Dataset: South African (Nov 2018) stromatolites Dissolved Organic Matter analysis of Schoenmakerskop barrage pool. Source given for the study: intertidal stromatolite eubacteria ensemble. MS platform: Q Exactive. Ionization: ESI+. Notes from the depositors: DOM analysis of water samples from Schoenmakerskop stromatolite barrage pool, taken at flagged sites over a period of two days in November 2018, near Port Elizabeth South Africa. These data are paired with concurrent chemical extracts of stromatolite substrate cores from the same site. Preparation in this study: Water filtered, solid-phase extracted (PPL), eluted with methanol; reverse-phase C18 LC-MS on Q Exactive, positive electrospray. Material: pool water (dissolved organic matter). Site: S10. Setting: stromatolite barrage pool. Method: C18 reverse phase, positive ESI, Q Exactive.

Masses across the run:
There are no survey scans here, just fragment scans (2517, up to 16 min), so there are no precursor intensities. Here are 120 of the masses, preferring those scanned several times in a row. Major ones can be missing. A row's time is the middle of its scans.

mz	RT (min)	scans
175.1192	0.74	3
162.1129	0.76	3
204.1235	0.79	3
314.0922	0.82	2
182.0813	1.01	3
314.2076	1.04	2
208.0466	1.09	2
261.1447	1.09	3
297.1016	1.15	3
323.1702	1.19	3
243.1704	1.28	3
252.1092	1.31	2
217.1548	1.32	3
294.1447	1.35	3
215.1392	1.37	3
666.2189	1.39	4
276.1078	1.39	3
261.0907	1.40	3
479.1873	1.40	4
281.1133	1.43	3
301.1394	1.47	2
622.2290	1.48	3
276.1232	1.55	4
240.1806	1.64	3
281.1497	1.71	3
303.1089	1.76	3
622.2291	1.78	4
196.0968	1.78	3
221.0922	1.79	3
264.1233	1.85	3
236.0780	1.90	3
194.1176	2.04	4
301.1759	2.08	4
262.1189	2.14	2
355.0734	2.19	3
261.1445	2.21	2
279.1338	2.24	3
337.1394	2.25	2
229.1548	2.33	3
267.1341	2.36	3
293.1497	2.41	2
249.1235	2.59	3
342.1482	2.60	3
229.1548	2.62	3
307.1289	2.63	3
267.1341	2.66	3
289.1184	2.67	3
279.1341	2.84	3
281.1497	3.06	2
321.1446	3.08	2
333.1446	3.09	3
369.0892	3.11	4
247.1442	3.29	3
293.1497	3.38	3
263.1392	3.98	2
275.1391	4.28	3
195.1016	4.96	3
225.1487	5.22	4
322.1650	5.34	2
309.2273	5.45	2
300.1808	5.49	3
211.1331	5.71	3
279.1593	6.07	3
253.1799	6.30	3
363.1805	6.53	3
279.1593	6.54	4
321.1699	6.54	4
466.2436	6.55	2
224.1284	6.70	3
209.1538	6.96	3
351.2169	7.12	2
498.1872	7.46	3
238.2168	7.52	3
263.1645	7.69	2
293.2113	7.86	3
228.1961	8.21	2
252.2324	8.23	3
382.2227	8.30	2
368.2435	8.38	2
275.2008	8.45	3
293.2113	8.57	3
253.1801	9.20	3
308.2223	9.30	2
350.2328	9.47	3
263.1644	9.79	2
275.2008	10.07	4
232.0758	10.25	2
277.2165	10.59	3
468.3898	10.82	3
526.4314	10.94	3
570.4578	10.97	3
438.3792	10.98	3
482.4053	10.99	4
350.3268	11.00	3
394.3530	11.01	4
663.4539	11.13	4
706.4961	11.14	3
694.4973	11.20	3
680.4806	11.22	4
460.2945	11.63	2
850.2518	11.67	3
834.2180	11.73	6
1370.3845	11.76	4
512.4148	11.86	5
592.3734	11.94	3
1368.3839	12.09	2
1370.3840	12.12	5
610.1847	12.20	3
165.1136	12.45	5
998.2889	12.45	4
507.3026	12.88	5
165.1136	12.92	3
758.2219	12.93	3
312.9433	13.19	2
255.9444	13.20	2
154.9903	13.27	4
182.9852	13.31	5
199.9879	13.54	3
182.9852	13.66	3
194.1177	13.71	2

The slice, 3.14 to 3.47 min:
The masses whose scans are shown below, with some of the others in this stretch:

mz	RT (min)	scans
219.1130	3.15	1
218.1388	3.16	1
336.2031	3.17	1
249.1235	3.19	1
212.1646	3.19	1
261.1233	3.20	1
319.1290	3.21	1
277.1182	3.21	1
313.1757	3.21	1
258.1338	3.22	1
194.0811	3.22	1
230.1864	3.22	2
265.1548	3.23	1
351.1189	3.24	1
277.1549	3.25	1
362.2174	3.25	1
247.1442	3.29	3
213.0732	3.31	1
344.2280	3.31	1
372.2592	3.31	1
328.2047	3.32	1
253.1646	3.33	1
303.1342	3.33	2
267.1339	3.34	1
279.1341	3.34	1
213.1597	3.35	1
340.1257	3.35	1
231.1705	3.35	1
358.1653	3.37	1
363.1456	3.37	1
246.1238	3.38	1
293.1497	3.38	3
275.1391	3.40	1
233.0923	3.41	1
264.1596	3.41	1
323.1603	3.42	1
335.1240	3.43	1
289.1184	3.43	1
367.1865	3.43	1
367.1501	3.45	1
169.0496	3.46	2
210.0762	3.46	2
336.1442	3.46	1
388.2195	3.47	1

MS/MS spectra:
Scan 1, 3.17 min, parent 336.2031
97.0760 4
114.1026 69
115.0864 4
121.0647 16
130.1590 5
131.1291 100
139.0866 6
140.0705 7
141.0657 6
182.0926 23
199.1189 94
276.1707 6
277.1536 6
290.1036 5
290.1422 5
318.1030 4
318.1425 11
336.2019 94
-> Likely formula C16H25N5O3 ([M+H]+, ion C16H26N5O3+). Estimated probability 0.98.
Ranked candidates for C16H25N5O3 [M+H]+:
0.18 N=C(N)NCCCCNC(=O)CC(=O)NCCc1ccc(O)cc1 (in silico)
0.82 not listed
Assigned peaks:
336.2019: precursor
276.1707: C15H22N3O2+ (CH4N2O lost)
199.1189: C8H15N4O2+ (C8H11NO lost)
182.0926: C8H12N3O2+ (C8H14N2O lost)
141.0657: C6H9N2O2+ (C10H17N3O lost)
140.0705: C7H10NO2+ (C9H16N4O lost)
139.0866: C7H11N2O+ (C9H15N3O2 lost)
131.1291: C5H15N4+
130.1590: C8H20N+
121.0647: C8H9O+
115.0864: C5H11N2O+
114.1026: C5H12N3+
97.0760: C5H9N2+

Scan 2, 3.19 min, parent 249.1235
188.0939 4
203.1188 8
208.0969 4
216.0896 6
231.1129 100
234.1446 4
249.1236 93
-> Composition C13H17N2O3+; not identified further. Estimated probability 1.00.
Assigned peaks:
249.1236: precursor
231.1129: C13H15N2O2+ (H2O lost)
208.0969: C11H14NO3+ (C2H3N lost)
203.1188: C12H15N2O+ (CH2O2 lost)

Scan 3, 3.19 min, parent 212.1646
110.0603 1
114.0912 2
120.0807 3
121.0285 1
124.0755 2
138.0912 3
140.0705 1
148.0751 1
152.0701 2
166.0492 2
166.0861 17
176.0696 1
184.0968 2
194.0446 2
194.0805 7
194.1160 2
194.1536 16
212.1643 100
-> Composition C12H22NO2+; not identified further.

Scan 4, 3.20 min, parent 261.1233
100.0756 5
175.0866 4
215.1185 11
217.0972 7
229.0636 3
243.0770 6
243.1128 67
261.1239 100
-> Composition C14H17N2O3+; not identified further. Estimated probability 1.00.
Assigned peaks:
261.1239: precursor
243.1128: C14H15N2O2+ (H2O lost)
217.0972: C12H13N2O2+ (C2H4O lost)
215.1185: C13H15N2O+ (CH2O2 lost)
175.0866: C10H11N2O+ (C4H6O2 lost)
100.0756: C5H10NO+ (C9H7NO2 lost)

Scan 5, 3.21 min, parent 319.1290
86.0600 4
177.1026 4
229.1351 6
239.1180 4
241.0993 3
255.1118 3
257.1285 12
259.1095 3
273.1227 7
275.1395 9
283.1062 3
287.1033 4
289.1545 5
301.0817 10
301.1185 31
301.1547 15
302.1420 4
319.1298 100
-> Composition C16H19N2O5+; not identified further. Estimated probability 0.93.
Assigned peaks:
319.1298: precursor
301.1185: C16H17N2O4+ (H2O lost)
287.1033: C15H15N2O4+ (CH4O lost)
275.1395: C15H19N2O3+ (CO2 lost)
273.1227: C15H17N2O3+ (CH2O2 lost)
257.1285: C15H17N2O2+ (CH2O3 lost)
239.1180: C15H15N2O+ (CH4O4 lost)
177.1026: C10H13N2O+ (C6H6O4 lost)
86.0600: C4H8NO+

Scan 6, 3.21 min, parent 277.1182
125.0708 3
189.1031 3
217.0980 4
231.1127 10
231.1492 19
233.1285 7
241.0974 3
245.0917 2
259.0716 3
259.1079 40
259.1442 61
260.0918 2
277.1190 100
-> Composition C14H17N2O4+; not identified further.

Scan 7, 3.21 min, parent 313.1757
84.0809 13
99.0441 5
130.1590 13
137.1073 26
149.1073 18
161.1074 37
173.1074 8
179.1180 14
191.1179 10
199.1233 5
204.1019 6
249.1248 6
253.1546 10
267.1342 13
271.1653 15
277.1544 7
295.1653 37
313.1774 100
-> Likely formula C15H24N2O5 ([M+H]+, ion C15H25N2O5+). Estimated probability 0.97. Likely class: Benzene and substituted derivatives.
Ranked candidates for C15H24N2O5 [M+H]+:
0.21 CC(=O)Nc1cc(C)c(C)cc1NCC(O)C(O)C(O)CO (in silico)
0.79 not listed
Assigned peaks:
313.1774: precursor
295.1653: C15H23N2O4+ (H2O lost)
277.1544: C15H21N2O3+ (2 H2O lost)
271.1653: C13H23N2O4+ (C2H2O lost)
267.1342: C13H19N2O4+ (C2H6O lost)
253.1546: C13H21N2O3+ (C2H4O2 lost)
204.1019: C12H14NO2+
199.1233: C13H15N2+
191.1179: C11H15N2O+ (C4H10O4 lost)
179.1180: C10H15N2O+ (C5H10O4 lost)
161.1074: C10H13N2+ (C5H12O5 lost)
149.1073: C9H13N2+ (C6H12O5 lost)
137.1073: C8H13N2+ (C7H12O5 lost)
130.1590: C8H20N+ (C7H5NO5 lost)
99.0441: C5H7O2+
84.0809: C5H10N+

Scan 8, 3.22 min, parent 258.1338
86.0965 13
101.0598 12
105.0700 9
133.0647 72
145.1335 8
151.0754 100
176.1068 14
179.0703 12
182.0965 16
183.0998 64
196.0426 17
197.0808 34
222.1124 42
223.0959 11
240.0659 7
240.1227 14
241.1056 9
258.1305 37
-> Likely formula C12H19NO5 ([M+H]+, ion C12H20NO5+). Estimated probability 0.82.
Assigned peaks:
258.1305: precursor
240.1227: C12H18NO4+ (H2O lost)
223.0959: C12H15O4+ (H2O + NH3 lost)
222.1124: C12H16NO3+ (2 H2O lost)
197.0808: C10H13O4+ (C2H7NO lost)
179.0703: C10H11O3+
176.1068: C11H14NO+
151.0754: C9H11O2+ (C3H9NO3 lost)
133.0647: C9H9O+
105.0700: C8H9+ (C4H11NO5 lost)
101.0598: C5H9O2+ (C7H11NO3 lost)
86.0965: C5H12N+ (C7H8O5 lost)

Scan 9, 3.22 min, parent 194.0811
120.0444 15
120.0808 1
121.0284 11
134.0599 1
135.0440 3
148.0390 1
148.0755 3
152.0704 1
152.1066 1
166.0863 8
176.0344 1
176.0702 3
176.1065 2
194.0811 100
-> Composition C10H12NO3+; not identified further. Estimated probability 0.99.
Assigned peaks:
194.0811: precursor
176.0702: C10H10NO2+ (H2O lost)
166.0863: C9H12NO2+ (CO lost)
152.0704: C8H10NO2+ (C2H2O lost)
148.0755: C9H10NO+ (CH2O2 lost)
148.0390: C8H6NO2+ (C2H6O lost)
135.0440: C8H7O2+ (C2H5NO lost)
134.0599: C8H8NO+ (C2H4O2 lost)
121.0284: C7H5O2+ (C3H7NO lost)
120.0808: C8H10N+ (C2H2O3 lost)
120.0444: C7H6NO+ (C3H6O2 lost)

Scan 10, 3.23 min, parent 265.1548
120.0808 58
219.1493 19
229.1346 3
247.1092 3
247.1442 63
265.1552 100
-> Likely formula C14H20N2O3 ([M+H]+, ion C14H21N2O3+). Estimated probability 0.97. Likely class: Carboxylic acids and derivatives.
Assigned peaks:
265.1552: precursor
247.1442: C14H19N2O2+ (H2O lost)
219.1493: C13H19N2O+ (CH2O2 lost)
120.0808: C8H10N+ (C6H11NO3 lost)

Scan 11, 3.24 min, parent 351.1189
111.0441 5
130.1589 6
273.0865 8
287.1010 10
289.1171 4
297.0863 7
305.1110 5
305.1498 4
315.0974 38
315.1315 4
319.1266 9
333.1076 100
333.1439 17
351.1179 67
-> Composition C16H19N2O7+; not identified further. Estimated probability 0.90.
Assigned peaks:
351.1179: precursor
333.1076: C16H17N2O6+ (H2O lost)
315.0974: C16H15N2O5+ (2 H2O lost)
297.0863: C16H13N2O4+ (3 H2O lost)
273.0865: C14H13N2O4+ (C2H6O3 lost)
111.0441: C6H7O2+

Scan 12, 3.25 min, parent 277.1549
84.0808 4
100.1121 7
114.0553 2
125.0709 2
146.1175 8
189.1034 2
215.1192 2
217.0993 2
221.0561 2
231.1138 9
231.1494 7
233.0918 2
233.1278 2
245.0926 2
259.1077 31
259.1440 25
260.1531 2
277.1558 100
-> Composition C15H21N2O3+; not identified further. A better scan would help confirm this. Estimated probability 0.95.
Assigned peaks:
277.1558: precursor
259.1440: C15H19N2O2+ (H2O lost)
233.1278: C13H17N2O2+ (C2H4O lost)
233.0918: C12H13N2O3+ (C3H8 lost)
231.1494: C14H19N2O+ (CH2O2 lost)
146.1175: C7H16NO2+ (C8H5NO lost)
125.0709: C6H9N2O+ (C9H12O2 lost)
114.0553: C5H8NO2+ (C10H13NO lost)
100.1121: C6H14N+ (C9H7NO3 lost)
84.0808: C5H10N+ (C10H11NO3 lost)

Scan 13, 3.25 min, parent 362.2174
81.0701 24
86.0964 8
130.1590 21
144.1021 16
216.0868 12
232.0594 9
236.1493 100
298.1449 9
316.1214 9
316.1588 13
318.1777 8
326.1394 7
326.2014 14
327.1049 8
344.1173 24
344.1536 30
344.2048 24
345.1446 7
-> By mass alone: 144.1021 C7H14NO2+, 130.1590 C8H20N+, 86.0964 C5H12N+, 81.0701 C6H9+. No formula scored well. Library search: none.

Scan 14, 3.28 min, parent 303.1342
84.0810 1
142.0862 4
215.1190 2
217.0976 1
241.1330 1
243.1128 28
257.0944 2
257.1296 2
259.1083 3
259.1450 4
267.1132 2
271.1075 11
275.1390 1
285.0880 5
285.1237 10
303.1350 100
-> Composition C16H19N2O4+; not identified further. Estimated probability 0.99.
Assigned peaks:
303.1350: precursor
285.1237: C16H17N2O3+ (H2O lost)
275.1390: C15H19N2O3+ (CO lost)
271.1075: C15H15N2O3+ (CH4O lost)
267.1132: C16H15N2O2+ (2 H2O lost)
259.1450: C15H19N2O2+ (CO2 lost)
259.1083: C14H15N2O3+ (C2H4O lost)
243.1128: C14H15N2O2+ (C2H4O2 lost)
241.1330: C15H17N2O+ (CH2O3 lost)
217.0976: C12H13N2O2+ (C4H6O2 lost)
142.0862: C7H12NO2+ (C9H7NO2 lost)
84.0810: C5H10N+

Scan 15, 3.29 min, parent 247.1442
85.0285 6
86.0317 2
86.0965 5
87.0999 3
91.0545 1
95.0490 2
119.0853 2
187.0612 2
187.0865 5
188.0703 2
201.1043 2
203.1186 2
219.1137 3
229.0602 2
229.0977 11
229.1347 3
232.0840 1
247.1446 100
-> Appears at about the same time as scan 10, and the two masses fit one molecule, C14H20N2O3, as [M+H]+ there and [M+H-H2O]+ here. That would make the ion C14H19N2O2+.
Assigned peaks:
247.1446: precursor
219.1137: C12H15N2O2+ (C2H4 lost)
203.1186: C12H15N2O+ (C2H4O lost)
188.0703: C11H10NO2+ (C3H9N lost)
187.0865: C11H11N2O+ (C3H8O lost)
119.0853: C9H11+ (C5H8N2O2 lost)
95.0490: C6H7O+ (C8H12N2O lost)
91.0545: C7H7+ (C7H12N2O2 lost)
86.0965: C5H12N+ (C9H7NO2 lost)
85.0285: C4H5O2+ (C10H14N2 lost)

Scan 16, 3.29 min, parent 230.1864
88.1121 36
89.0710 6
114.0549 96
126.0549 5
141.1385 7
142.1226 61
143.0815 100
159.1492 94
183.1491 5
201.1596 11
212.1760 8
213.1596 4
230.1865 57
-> Likely formula C11H23N3O2 ([M+H]+, ion C11H24N3O2+). Estimated probability 0.99. Likely class: Carboxylic acids and derivatives.
Assigned peaks:
230.1865: precursor
213.1596: C11H21N2O2+ (NH3 lost)
212.1760: C11H22N3O+ (H2O lost)
201.1596: C10H21N2O2+ (CH3N lost)
183.1491: C10H19N2O+ (CH5NO lost)
159.1492: C8H19N2O+ (C3H5NO lost)
143.0815: C6H11N2O2+ (C5H13N lost)
142.1226: C8H16NO+ (C3H8N2O lost)
141.1385: C8H17N2+ (C3H7NO2 lost)
126.0549: C6H8NO2+
114.0549: C5H8NO2+ (C6H16N2 lost)
89.0710: C3H9N2O+ (C8H15NO lost)
88.1121: C5H14N+ (C6H10N2O2 lost)

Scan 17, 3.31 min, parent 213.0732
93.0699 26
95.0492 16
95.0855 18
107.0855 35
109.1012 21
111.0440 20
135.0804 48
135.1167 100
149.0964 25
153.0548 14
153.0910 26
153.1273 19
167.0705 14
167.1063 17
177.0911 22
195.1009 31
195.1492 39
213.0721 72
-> Tentative composition C8H14NaO5+. A better scan would help confirm this.

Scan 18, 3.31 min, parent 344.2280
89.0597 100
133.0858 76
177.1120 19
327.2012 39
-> [M+NH4]+ of C14H30O8, probably heptaethylene glycol, OCCOCCOCCOCCOCCOCCOCCO. Estimated probability 0.80. Likely class: Organooxygen compounds.
Ranked candidates for C14H30O8 [M+NH4]+:
0.80 heptaethylene glycol, OCCOCCOCCOCCOCCOCCOCCO
0.20 not listed
Assigned peaks:
327.2012: C14H31O8+ (NH3 lost)
177.1120: C8H17O4+ (piece *CCOCCOCCOCCO)
133.0858: C6H13O3+ (piece *CCOCCOCCO)
89.0597: C4H9O2+ (piece *CCOCCO)

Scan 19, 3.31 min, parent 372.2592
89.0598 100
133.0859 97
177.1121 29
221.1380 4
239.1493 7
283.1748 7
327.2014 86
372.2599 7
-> Likely formula C16H34O8 ([M+NH4]+, ion C16H38NO8+). Estimated probability 0.96. Likely class: Organooxygen compounds.
Ranked candidates for C16H34O8 [M+NH4]+:
0.20 CCOCCOCCOCCOCCOCCOCCOCCO
0.80 not listed
Assigned peaks:
372.2599: precursor
327.2014: C14H31O8+ (C2H7N lost)
283.1748: C12H27O7+ (C4H11NO lost)
239.1493: C10H23O6+ (C6H15NO2 lost)
177.1121: C8H17O4+
133.0859: C6H13O3+
89.0598: C4H9O2+

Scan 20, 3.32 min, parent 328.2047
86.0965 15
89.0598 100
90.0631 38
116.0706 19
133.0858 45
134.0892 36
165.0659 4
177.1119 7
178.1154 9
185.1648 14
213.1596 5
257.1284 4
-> By mass alone: 116.0706 C5H10NO2+, 89.0598 C4H9O2+, 86.0965 C5H12N+. No formula scored well. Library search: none.

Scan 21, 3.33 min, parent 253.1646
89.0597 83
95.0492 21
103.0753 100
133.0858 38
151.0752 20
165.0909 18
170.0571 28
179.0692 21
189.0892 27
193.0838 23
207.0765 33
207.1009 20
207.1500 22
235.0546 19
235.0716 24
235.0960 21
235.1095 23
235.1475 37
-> By mass alone: 133.0858 C6H13O3+, 103.0753 C5H11O2+, 89.0597 C4H9O2+. Ranked ion formulas (unconfirmed): C11H25O6+, score 0.22. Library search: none.

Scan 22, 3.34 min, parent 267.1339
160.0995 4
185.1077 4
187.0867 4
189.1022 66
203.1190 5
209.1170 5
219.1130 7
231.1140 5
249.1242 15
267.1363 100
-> Mass differences fit H2O to 249.1242. Ranked ion formulas (unconfirmed): C13H19N2O4+, score 0.94. If right, neutral C13H18N2O4, [M+H]+. Assuming C13H19N2O4+: assigned ions: 249.1242 C13H17N2O3+, 219.1130 C12H15N2O2+, 209.1170 C12H17O3+, 189.1022 C11H13N2O+, 187.0867 C11H11N2O+, 185.1077 C12H13N2+. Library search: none.

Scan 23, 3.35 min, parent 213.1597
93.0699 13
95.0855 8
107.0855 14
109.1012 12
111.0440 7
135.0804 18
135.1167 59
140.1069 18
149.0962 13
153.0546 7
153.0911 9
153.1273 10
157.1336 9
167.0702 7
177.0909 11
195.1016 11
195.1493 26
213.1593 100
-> Composition C11H21N2O2+; not identified further. Estimated probability 0.99.
Assigned peaks:
213.1593: precursor
195.1493: C11H19N2O+ (H2O lost)
157.1336: C8H17N2O+ (C3H4O lost)
153.1273: C10H17O+ (CH4N2O lost)
153.0911: C9H13O2+ (C2H8N2 lost)
149.0962: C10H13O+
140.1069: C8H14NO+ (C3H7NO lost)
135.1167: C10H15+ (CH6N2O2 lost)
135.0804: C9H11O+
111.0440: C6H7O2+ (C5H14N2 lost)
109.1012: C8H13+ (C3H8N2O2 lost)
107.0855: C8H11+ (C3H10N2O2 lost)
95.0855: C7H11+ (C4H10N2O2 lost)
93.0699: C7H9+ (C4H12N2O2 lost)

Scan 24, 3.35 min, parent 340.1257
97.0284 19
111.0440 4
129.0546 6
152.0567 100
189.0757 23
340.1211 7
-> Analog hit: 2-O-Methylguanosine | COC1C(O)C(CO)OC1n1cnc2c(=O)[nH]c(N)nc21 | [M+H]+ | delta +42.0106 | +C2H2O. Ion C13H18N5O6+, neutral C13H17N5O6. The link is tentative.
Assigned peaks:
340.1211: precursor
152.0567: C5H6N5O+ (C8H12O5 lost)
129.0546: C6H9O3+
111.0440: C6H7O2+
97.0284: C5H5O2+

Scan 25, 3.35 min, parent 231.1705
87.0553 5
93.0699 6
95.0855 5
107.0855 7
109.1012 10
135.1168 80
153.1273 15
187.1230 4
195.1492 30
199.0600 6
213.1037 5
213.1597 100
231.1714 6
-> Likely formula C11H22N2O3 ([M+H]+, ion C11H23N2O3+). Estimated probability 0.80.
Assigned peaks:
231.1714: precursor
213.1597: C11H21N2O2+ (H2O lost)
195.1492: C11H19N2O+ (2 H2O lost)
153.1273: C10H17O+ (CH6N2O2 lost)
135.1168: C10H15+
109.1012: C8H13+ (C3H10N2O3 lost)
107.0855: C8H11+
95.0855: C7H11+ (C4H12N2O3 lost)
93.0699: C7H9+
87.0553: C3H7N2O+ (C8H16O2 lost)

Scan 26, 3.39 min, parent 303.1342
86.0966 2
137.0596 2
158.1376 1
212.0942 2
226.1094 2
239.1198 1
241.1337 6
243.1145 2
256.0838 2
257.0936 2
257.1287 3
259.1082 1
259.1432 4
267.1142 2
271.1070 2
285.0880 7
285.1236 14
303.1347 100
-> Composition C16H19N2O4+; not identified further. Estimated probability 0.99.
Assigned peaks:
303.1347: precursor
285.1236: C16H17N2O3+ (H2O lost)
271.1070: C15H15N2O3+ (CH4O lost)
259.1432: C15H19N2O2+ (CO2 lost)
259.1082: C14H15N2O3+ (C2H4O lost)
257.1287: C15H17N2O2+ (CH2O2 lost)
256.0838: C14H12N2O3+•
241.1337: C15H17N2O+ (CH2O3 lost)
226.1094: C14H14N2O+•
212.0942: C13H12N2O+•
137.0596: C8H9O2+ (C8H10N2O2 lost)
86.0966: C5H12N+

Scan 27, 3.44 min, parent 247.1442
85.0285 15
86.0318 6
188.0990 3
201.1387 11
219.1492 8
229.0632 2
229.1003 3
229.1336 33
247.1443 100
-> This mass peaks at the same time as that of scan 10, and together they fit one molecule, C14H20N2O3, as [M+H]+ there and [M+H-H2O]+ here. So this ion is probably C14H19N2O2+.
Assigned peaks:
247.1443: precursor
229.1336: C14H17N2O+ (H2O lost)
219.1492: C13H19N2O+ (CO lost)
201.1387: C13H17N2+ (CH2O2 lost)
85.0285: C4H5O2+ (C10H14N2 lost)

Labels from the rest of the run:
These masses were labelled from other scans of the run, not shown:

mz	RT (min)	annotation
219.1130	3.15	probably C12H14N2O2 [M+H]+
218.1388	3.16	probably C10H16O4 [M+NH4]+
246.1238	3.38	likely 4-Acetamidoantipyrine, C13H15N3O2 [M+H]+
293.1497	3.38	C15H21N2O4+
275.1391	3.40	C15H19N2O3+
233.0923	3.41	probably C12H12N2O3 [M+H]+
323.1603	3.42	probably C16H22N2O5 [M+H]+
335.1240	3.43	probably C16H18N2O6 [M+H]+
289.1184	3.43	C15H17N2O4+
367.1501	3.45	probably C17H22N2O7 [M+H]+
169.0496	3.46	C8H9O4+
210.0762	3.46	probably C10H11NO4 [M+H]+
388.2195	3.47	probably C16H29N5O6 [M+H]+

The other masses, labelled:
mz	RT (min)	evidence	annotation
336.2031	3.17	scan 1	probably C16H25N5O3 [M+H]+
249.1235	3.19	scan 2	C13H17N2O3+
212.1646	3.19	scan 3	probably C12H22NO2+
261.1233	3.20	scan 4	C14H17N2O3+
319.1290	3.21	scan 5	C16H19N2O5+
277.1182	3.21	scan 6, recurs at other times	probably C14H17N2O4+ (perhaps background, or a peak's tail)
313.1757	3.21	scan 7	probably C15H24N2O5 [M+H]+
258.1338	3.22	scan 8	probably C12H19NO5 [M+H]+
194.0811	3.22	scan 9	C10H12NO3+
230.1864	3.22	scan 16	probably C11H23N3O2 [M+H]+
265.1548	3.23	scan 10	probably C14H20N2O3 [M+H]+
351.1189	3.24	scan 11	C16H19N2O7+
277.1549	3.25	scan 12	probably C15H21N2O3+
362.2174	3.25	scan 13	no label
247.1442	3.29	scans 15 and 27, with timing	probably [M+H-H2O]+ of the molecule that gives 265.1548 (C14H20N2O3)
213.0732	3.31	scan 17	tentatively C8H14NaO5+
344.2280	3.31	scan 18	likely heptaethylene glycol, C14H30O8 [M+NH4]+, usually a lab contaminant
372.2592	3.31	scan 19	probably C16H34O8 [M+NH4]+, in a PEG-type series, so probably a contaminant
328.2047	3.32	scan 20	no label
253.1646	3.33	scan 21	no label
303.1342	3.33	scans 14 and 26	C16H19N2O4+
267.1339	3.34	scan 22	no label
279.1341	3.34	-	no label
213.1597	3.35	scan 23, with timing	probably [M+H-H2O]+ of the molecule that gives 231.1705 (C11H22N2O3)
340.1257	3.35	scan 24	probably C13H17N5O6 [M+H]+
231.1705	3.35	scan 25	probably C11H22N2O3 [M+H]+
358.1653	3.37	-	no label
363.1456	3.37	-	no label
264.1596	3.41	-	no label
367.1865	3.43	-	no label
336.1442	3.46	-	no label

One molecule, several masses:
- At 3.23 min, 2 masses probably come from one molecule, C14H20N2O3: 265.1548 [M+H]+ and 247.1442 [M+H-H2O]+.
- At 3.35 min, 2 masses probably come from one molecule, C11H22N2O3: 231.1705 [M+H]+ and 213.1597 [M+H-H2O]+.